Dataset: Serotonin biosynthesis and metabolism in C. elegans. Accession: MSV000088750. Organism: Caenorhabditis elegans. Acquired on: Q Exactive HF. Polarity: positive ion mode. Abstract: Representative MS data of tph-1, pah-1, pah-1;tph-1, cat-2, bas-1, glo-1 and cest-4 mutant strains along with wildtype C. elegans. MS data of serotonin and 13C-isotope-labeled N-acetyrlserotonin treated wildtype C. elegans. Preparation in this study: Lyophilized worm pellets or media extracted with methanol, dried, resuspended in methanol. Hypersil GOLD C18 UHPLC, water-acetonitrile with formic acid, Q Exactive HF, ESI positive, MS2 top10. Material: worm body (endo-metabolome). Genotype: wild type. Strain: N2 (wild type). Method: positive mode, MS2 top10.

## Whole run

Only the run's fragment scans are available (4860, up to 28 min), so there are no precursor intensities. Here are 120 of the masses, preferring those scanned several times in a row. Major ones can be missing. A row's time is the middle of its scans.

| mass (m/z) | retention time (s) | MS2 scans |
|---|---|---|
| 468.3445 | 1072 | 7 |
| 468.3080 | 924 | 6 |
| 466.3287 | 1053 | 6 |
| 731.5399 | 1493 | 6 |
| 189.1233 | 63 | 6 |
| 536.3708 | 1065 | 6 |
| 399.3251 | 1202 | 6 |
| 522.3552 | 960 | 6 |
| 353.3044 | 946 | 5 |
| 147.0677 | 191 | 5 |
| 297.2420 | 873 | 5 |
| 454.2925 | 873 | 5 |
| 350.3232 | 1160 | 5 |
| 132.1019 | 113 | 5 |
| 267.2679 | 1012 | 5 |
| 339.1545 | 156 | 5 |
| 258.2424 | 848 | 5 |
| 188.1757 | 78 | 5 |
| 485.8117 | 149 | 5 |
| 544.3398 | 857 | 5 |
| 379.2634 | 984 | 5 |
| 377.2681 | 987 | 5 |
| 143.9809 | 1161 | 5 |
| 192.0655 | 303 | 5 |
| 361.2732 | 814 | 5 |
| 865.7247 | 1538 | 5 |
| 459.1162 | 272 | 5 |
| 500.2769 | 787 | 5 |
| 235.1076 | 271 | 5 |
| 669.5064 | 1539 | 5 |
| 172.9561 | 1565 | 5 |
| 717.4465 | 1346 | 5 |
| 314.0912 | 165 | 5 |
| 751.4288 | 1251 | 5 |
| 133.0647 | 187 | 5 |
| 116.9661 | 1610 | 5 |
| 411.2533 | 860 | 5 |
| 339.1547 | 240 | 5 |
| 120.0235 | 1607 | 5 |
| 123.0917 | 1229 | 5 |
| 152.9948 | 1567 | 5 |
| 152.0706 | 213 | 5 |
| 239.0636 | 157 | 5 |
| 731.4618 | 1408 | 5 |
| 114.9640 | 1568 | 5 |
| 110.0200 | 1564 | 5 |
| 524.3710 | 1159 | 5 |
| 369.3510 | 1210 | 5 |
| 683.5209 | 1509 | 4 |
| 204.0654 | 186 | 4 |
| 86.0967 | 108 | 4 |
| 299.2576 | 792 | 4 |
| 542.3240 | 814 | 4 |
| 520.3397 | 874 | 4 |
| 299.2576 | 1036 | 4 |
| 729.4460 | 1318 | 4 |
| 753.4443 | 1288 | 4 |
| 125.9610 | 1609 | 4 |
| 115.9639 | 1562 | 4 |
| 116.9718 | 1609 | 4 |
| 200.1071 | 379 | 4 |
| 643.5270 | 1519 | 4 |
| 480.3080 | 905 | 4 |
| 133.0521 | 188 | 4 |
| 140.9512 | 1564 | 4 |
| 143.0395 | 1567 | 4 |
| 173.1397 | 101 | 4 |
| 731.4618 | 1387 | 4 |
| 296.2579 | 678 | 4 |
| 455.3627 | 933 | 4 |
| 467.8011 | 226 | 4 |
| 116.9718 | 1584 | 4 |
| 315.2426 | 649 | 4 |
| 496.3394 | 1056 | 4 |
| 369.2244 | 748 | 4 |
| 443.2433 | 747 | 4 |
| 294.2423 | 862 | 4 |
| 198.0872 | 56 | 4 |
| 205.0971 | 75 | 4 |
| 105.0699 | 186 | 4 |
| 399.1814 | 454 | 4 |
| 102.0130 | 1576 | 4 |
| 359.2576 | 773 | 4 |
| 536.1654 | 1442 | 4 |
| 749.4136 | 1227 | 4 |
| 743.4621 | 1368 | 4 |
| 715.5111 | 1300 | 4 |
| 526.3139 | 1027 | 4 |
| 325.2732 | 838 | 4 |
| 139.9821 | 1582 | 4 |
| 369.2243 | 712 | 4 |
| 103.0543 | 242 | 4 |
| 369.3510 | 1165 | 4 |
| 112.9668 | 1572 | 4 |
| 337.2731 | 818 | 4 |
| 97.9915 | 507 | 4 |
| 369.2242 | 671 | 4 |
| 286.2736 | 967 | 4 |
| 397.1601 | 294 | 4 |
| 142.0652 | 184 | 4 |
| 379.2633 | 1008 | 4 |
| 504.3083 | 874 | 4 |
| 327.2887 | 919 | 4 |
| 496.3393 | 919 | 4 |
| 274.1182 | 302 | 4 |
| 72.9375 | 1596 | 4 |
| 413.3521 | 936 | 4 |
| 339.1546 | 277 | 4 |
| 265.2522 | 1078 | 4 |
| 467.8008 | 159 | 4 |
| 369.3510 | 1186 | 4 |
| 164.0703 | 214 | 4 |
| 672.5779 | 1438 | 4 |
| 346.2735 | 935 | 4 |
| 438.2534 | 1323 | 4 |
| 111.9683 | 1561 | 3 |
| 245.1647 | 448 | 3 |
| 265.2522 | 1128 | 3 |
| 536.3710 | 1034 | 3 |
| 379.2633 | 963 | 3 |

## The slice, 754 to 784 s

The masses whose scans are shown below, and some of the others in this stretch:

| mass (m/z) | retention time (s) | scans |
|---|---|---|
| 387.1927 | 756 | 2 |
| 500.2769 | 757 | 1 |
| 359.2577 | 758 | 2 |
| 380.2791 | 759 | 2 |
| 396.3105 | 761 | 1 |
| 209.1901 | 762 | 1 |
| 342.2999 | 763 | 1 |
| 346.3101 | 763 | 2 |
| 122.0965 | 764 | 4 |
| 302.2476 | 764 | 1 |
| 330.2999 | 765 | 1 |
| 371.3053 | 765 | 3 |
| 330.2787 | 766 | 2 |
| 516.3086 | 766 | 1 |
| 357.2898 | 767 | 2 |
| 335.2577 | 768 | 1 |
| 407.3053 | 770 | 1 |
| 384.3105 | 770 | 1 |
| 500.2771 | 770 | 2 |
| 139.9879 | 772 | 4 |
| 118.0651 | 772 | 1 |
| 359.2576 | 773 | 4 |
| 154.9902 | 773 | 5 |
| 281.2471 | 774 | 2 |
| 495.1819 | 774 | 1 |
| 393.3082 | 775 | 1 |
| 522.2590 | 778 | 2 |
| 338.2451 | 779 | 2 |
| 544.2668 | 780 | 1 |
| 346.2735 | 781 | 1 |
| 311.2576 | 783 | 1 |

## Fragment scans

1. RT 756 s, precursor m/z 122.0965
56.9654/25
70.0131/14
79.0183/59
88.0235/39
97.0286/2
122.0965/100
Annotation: Best ion formula, uncertain: C8H12N+. This spectrum alone may not be enough to confirm it. Much of the strong signal is not assigned to this ion.

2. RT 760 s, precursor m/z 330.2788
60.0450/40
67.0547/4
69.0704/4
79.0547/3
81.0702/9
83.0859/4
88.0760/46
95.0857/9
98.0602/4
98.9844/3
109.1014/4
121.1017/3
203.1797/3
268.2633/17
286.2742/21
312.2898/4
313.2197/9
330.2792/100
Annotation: Best ion formula, uncertain: C22H36NO+.
Chance of each structure for C22H35NO [M+H]+: CCCC1CCC2C3C(C)CC4NC(=O)C=CC4(C)C3CCC12C: 4% | CC(C)CCC1(CCN=Cc2ccccc2)CCOC(C(C)C)C1: 4% | CC(C)C1CCC2C3C(C)CC4NC(=O)C=CC4(C)C3CCC12C: 4% | other: 88%

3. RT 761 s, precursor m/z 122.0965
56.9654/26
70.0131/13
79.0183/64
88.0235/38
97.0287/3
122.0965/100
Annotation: Best ion formula, uncertain: C8H12N+. This spectrum alone may not be enough to confirm it. Much of the strong signal is not assigned to this ion.

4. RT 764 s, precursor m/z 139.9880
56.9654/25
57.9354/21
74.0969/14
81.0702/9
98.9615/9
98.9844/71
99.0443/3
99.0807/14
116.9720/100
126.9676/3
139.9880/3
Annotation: Likely inorganic or metal-containing ion.

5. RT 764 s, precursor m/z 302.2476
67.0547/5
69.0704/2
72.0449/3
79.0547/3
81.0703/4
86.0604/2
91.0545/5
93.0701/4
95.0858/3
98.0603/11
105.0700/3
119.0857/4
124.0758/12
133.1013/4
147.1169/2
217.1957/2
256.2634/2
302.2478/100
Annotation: Fragments: 124.0758 C7H10NO+, 98.0603 C5H8NO+, 93.0701 C7H9+, 91.0545 C7H7+, 81.0703 C6H9+, 67.0547 C5H7+. Composition C20H32NO+; not identified further.

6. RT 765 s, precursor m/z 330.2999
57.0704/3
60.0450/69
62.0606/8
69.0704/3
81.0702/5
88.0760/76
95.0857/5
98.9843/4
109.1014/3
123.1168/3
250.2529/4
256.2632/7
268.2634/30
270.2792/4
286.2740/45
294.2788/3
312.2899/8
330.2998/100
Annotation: Composition C19H40NO3+; not identified further.

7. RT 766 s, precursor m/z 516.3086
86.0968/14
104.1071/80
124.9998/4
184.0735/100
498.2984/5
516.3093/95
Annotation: Fragments are those of a lysophosphatidylcholine. Mass fits LPC 18:4, C26H46NO7P, as [M+H]+.

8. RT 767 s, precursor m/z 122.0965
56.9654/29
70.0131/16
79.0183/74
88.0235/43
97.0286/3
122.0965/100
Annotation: Best ion formula, uncertain: C8H12N+. This spectrum alone may not be enough to confirm it. Much of the strong signal is not assigned to this ion.

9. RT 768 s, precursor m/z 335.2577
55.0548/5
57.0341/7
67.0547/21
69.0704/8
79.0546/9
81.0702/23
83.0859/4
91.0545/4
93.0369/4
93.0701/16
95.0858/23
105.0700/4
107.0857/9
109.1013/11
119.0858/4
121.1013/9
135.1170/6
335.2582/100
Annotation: Composition C21H35O3+; not identified further.

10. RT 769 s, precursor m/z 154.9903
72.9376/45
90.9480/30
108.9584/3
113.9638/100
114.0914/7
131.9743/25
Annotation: Likely inorganic or metal-containing ion.

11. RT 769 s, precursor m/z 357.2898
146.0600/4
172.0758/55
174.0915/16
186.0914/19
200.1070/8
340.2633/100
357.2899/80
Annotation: Mass differences fit NH3 to 340.2633. Tentatively CCCCCCCCCCC=CCNCCc1c[nH]c2ccc(O)cc12 or a related isomer (C23H36N2O, [M+H]+).
Chance of each structure for C23H36N2O [M+H]+: CCCCCCCCCCC=CCNCCc1c[nH]c2ccc(O)cc12: 27% | CCCCCCCCCCCCC1NCCc2c1[nH]c1ccc(O)cc21 (in silico): 3% | other: 70%

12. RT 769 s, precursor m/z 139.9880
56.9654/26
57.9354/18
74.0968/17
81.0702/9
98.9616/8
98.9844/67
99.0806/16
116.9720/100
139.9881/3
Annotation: Likely inorganic or metal-containing ion.

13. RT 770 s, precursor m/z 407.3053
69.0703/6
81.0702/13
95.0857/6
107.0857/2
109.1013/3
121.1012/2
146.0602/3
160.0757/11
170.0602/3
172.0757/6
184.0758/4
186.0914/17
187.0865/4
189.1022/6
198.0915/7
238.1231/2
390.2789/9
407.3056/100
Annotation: Composition C27H39N2O+; not identified further.

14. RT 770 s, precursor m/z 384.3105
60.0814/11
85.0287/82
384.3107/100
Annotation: acylcarnitine; CAR 15:1; C22H41NO4; [M+H]+.

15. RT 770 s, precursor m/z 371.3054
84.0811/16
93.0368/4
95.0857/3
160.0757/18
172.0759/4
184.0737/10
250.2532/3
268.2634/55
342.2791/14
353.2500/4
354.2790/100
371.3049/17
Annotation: Composition C24H39N2O+; not identified further.
Chance of each structure for C24H38N2O [M+H]+: CCCCCCCCCCC=CCNCCc1c[nH]c2ccc(OC)cc12: 9% | CCCCCCCCCCCC=CCNCCc1c[nH]c2ccc(O)cc12 (in silico): 4% | CCCCCCCCCCCCCC1NCCc2c1[nH]c1ccc(O)cc21 (in silico): 3% | other: 84%

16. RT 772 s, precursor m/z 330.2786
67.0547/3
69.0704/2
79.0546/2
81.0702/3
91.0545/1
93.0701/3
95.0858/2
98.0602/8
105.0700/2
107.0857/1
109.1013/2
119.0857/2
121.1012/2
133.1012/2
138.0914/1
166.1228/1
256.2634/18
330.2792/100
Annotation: Peaks explained: 98.0602 C5H8NO+, 93.0701 C7H9+, 81.0702 C6H9+. Composition C22H36NO+; not identified further.

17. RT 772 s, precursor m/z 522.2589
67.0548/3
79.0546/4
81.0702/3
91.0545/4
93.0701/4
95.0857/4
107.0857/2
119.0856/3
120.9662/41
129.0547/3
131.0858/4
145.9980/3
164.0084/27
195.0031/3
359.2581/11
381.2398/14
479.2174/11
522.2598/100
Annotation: Mass differences fit C2H8NO4P to 381.2398. Composition C25H42NNaO7P+; not identified further. Class: Glycerophospholipids.

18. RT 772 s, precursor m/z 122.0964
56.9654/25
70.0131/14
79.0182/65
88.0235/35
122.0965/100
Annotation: Best ion formula, uncertain: C8H12N+. This spectrum alone may not be enough to confirm it. Much of the strong signal is not assigned to this ion.

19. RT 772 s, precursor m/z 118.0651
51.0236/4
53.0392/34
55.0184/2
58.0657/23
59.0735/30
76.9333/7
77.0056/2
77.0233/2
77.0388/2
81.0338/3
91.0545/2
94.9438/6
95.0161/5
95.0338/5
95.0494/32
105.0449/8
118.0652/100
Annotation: Composition C8H8N+; not identified further.

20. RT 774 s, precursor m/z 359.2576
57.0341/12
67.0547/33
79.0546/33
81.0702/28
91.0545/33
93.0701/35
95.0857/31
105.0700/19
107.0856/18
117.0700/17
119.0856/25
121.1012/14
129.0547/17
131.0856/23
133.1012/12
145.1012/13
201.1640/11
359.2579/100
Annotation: Fragments: 93.0701 C7H9+, 91.0545 C7H7+. Composition C23H35O3+; not identified further.

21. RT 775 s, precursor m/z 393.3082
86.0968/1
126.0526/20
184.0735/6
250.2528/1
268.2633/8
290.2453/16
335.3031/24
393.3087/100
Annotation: [M+Na]+ of C21H42N2O3; probably Myristamidopropyl betaine, CCCCCCCCCCCCCC(=O)NCCC[N+](C)(C)CC(=O)[O-] or a near isomer. Class: Carboxylic acids and derivatives.

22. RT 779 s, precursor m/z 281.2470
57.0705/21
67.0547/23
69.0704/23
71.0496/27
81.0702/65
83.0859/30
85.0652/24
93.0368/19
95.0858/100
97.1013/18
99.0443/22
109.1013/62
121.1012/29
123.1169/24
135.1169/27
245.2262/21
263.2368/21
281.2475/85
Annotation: Peaks explained: 95.0858 C7H11+, 81.0702 C6H9+. Composition C18H33O2+; not identified further.

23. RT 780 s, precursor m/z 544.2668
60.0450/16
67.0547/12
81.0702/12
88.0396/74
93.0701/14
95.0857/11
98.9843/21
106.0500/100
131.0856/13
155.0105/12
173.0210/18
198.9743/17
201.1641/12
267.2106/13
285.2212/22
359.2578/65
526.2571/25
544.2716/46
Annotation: Mass differences fit H2O to 526.2571. Likely the lipid LPS 20:5 (C26H42NO9P, [M+H]+).

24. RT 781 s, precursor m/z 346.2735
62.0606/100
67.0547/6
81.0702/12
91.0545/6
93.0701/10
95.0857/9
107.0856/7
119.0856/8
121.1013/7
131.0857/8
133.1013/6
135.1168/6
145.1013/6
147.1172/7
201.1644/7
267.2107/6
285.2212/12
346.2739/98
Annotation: Assigned product ions: 285.2212 C20H29O+, 119.0856 C9H11+, 95.0857 C7H11+, 93.0701 C7H9+, 81.0702 C6H9+, 62.0606 C2H8NO+. Level 3: NAE 20:5 | C22H35NO2 | [M+H]+.

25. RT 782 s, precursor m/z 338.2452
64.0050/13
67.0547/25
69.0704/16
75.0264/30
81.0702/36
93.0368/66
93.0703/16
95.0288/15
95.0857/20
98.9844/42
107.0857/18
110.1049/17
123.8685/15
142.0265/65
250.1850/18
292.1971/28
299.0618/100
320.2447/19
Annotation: Low-mass fragments fit 107.0857 C8H11+, 95.0857 C7H11+, 81.0702 C6H9+, 69.0704 C5H9+, 67.0547 C5H7+.

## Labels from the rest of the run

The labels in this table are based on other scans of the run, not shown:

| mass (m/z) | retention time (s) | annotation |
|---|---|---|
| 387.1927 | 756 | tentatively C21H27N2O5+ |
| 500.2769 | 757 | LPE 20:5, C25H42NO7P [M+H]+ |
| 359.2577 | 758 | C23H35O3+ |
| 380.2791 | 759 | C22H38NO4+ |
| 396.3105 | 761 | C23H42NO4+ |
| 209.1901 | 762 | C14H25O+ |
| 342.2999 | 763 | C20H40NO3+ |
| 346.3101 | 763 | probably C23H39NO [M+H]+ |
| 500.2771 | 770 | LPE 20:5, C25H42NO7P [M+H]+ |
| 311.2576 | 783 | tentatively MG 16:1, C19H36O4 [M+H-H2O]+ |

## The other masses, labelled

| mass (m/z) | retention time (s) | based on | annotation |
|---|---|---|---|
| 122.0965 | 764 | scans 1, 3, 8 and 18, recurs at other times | tentatively C8H12N+ (the spectrum may be mixed) (perhaps background, or a peak's tail) |
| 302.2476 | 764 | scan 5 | C20H32NO+ |
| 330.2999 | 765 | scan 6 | C19H40NO3+ |
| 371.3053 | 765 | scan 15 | C24H39N2O+ |
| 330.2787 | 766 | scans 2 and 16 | tentatively C22H36NO+ |
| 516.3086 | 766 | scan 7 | LPC 18:4, C26H46NO7P [M+H]+ |
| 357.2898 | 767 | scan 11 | tentatively CCCCCCCCCCC=CCNCCc1c[nH]c2ccc(O)cc12 or an isomer, C23H36N2O [M+H]+ |
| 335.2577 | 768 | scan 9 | C21H35O3+ |
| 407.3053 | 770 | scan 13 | C27H39N2O+ |
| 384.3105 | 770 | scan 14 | CAR 15:1, C22H41NO4 [M+H]+ |
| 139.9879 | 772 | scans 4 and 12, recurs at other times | probably an inorganic or metal-containing ion (perhaps background, or a peak's tail) |
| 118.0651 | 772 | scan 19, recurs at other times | probably C8H8N+ (perhaps background, or a peak's tail) |
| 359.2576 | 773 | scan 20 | C23H35O3+ |
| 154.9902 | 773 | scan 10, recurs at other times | probably an inorganic or metal-containing ion (perhaps background, or a peak's tail) |
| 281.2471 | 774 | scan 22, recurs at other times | C18H33O2+ (perhaps background, or a peak's tail) |
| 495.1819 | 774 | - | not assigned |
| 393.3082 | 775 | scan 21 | likely Myristamidopropyl betaine or an isomer, C21H42N2O3 [M+Na]+, usually a lab contaminant |
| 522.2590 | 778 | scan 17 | C25H42NNaO7P+ |
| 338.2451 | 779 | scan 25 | not assigned |
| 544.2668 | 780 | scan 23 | likely LPS 20:5, C26H42NO9P [M+H]+ |
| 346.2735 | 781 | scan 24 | NAE 20:5, C22H35NO2 [M+H]+ |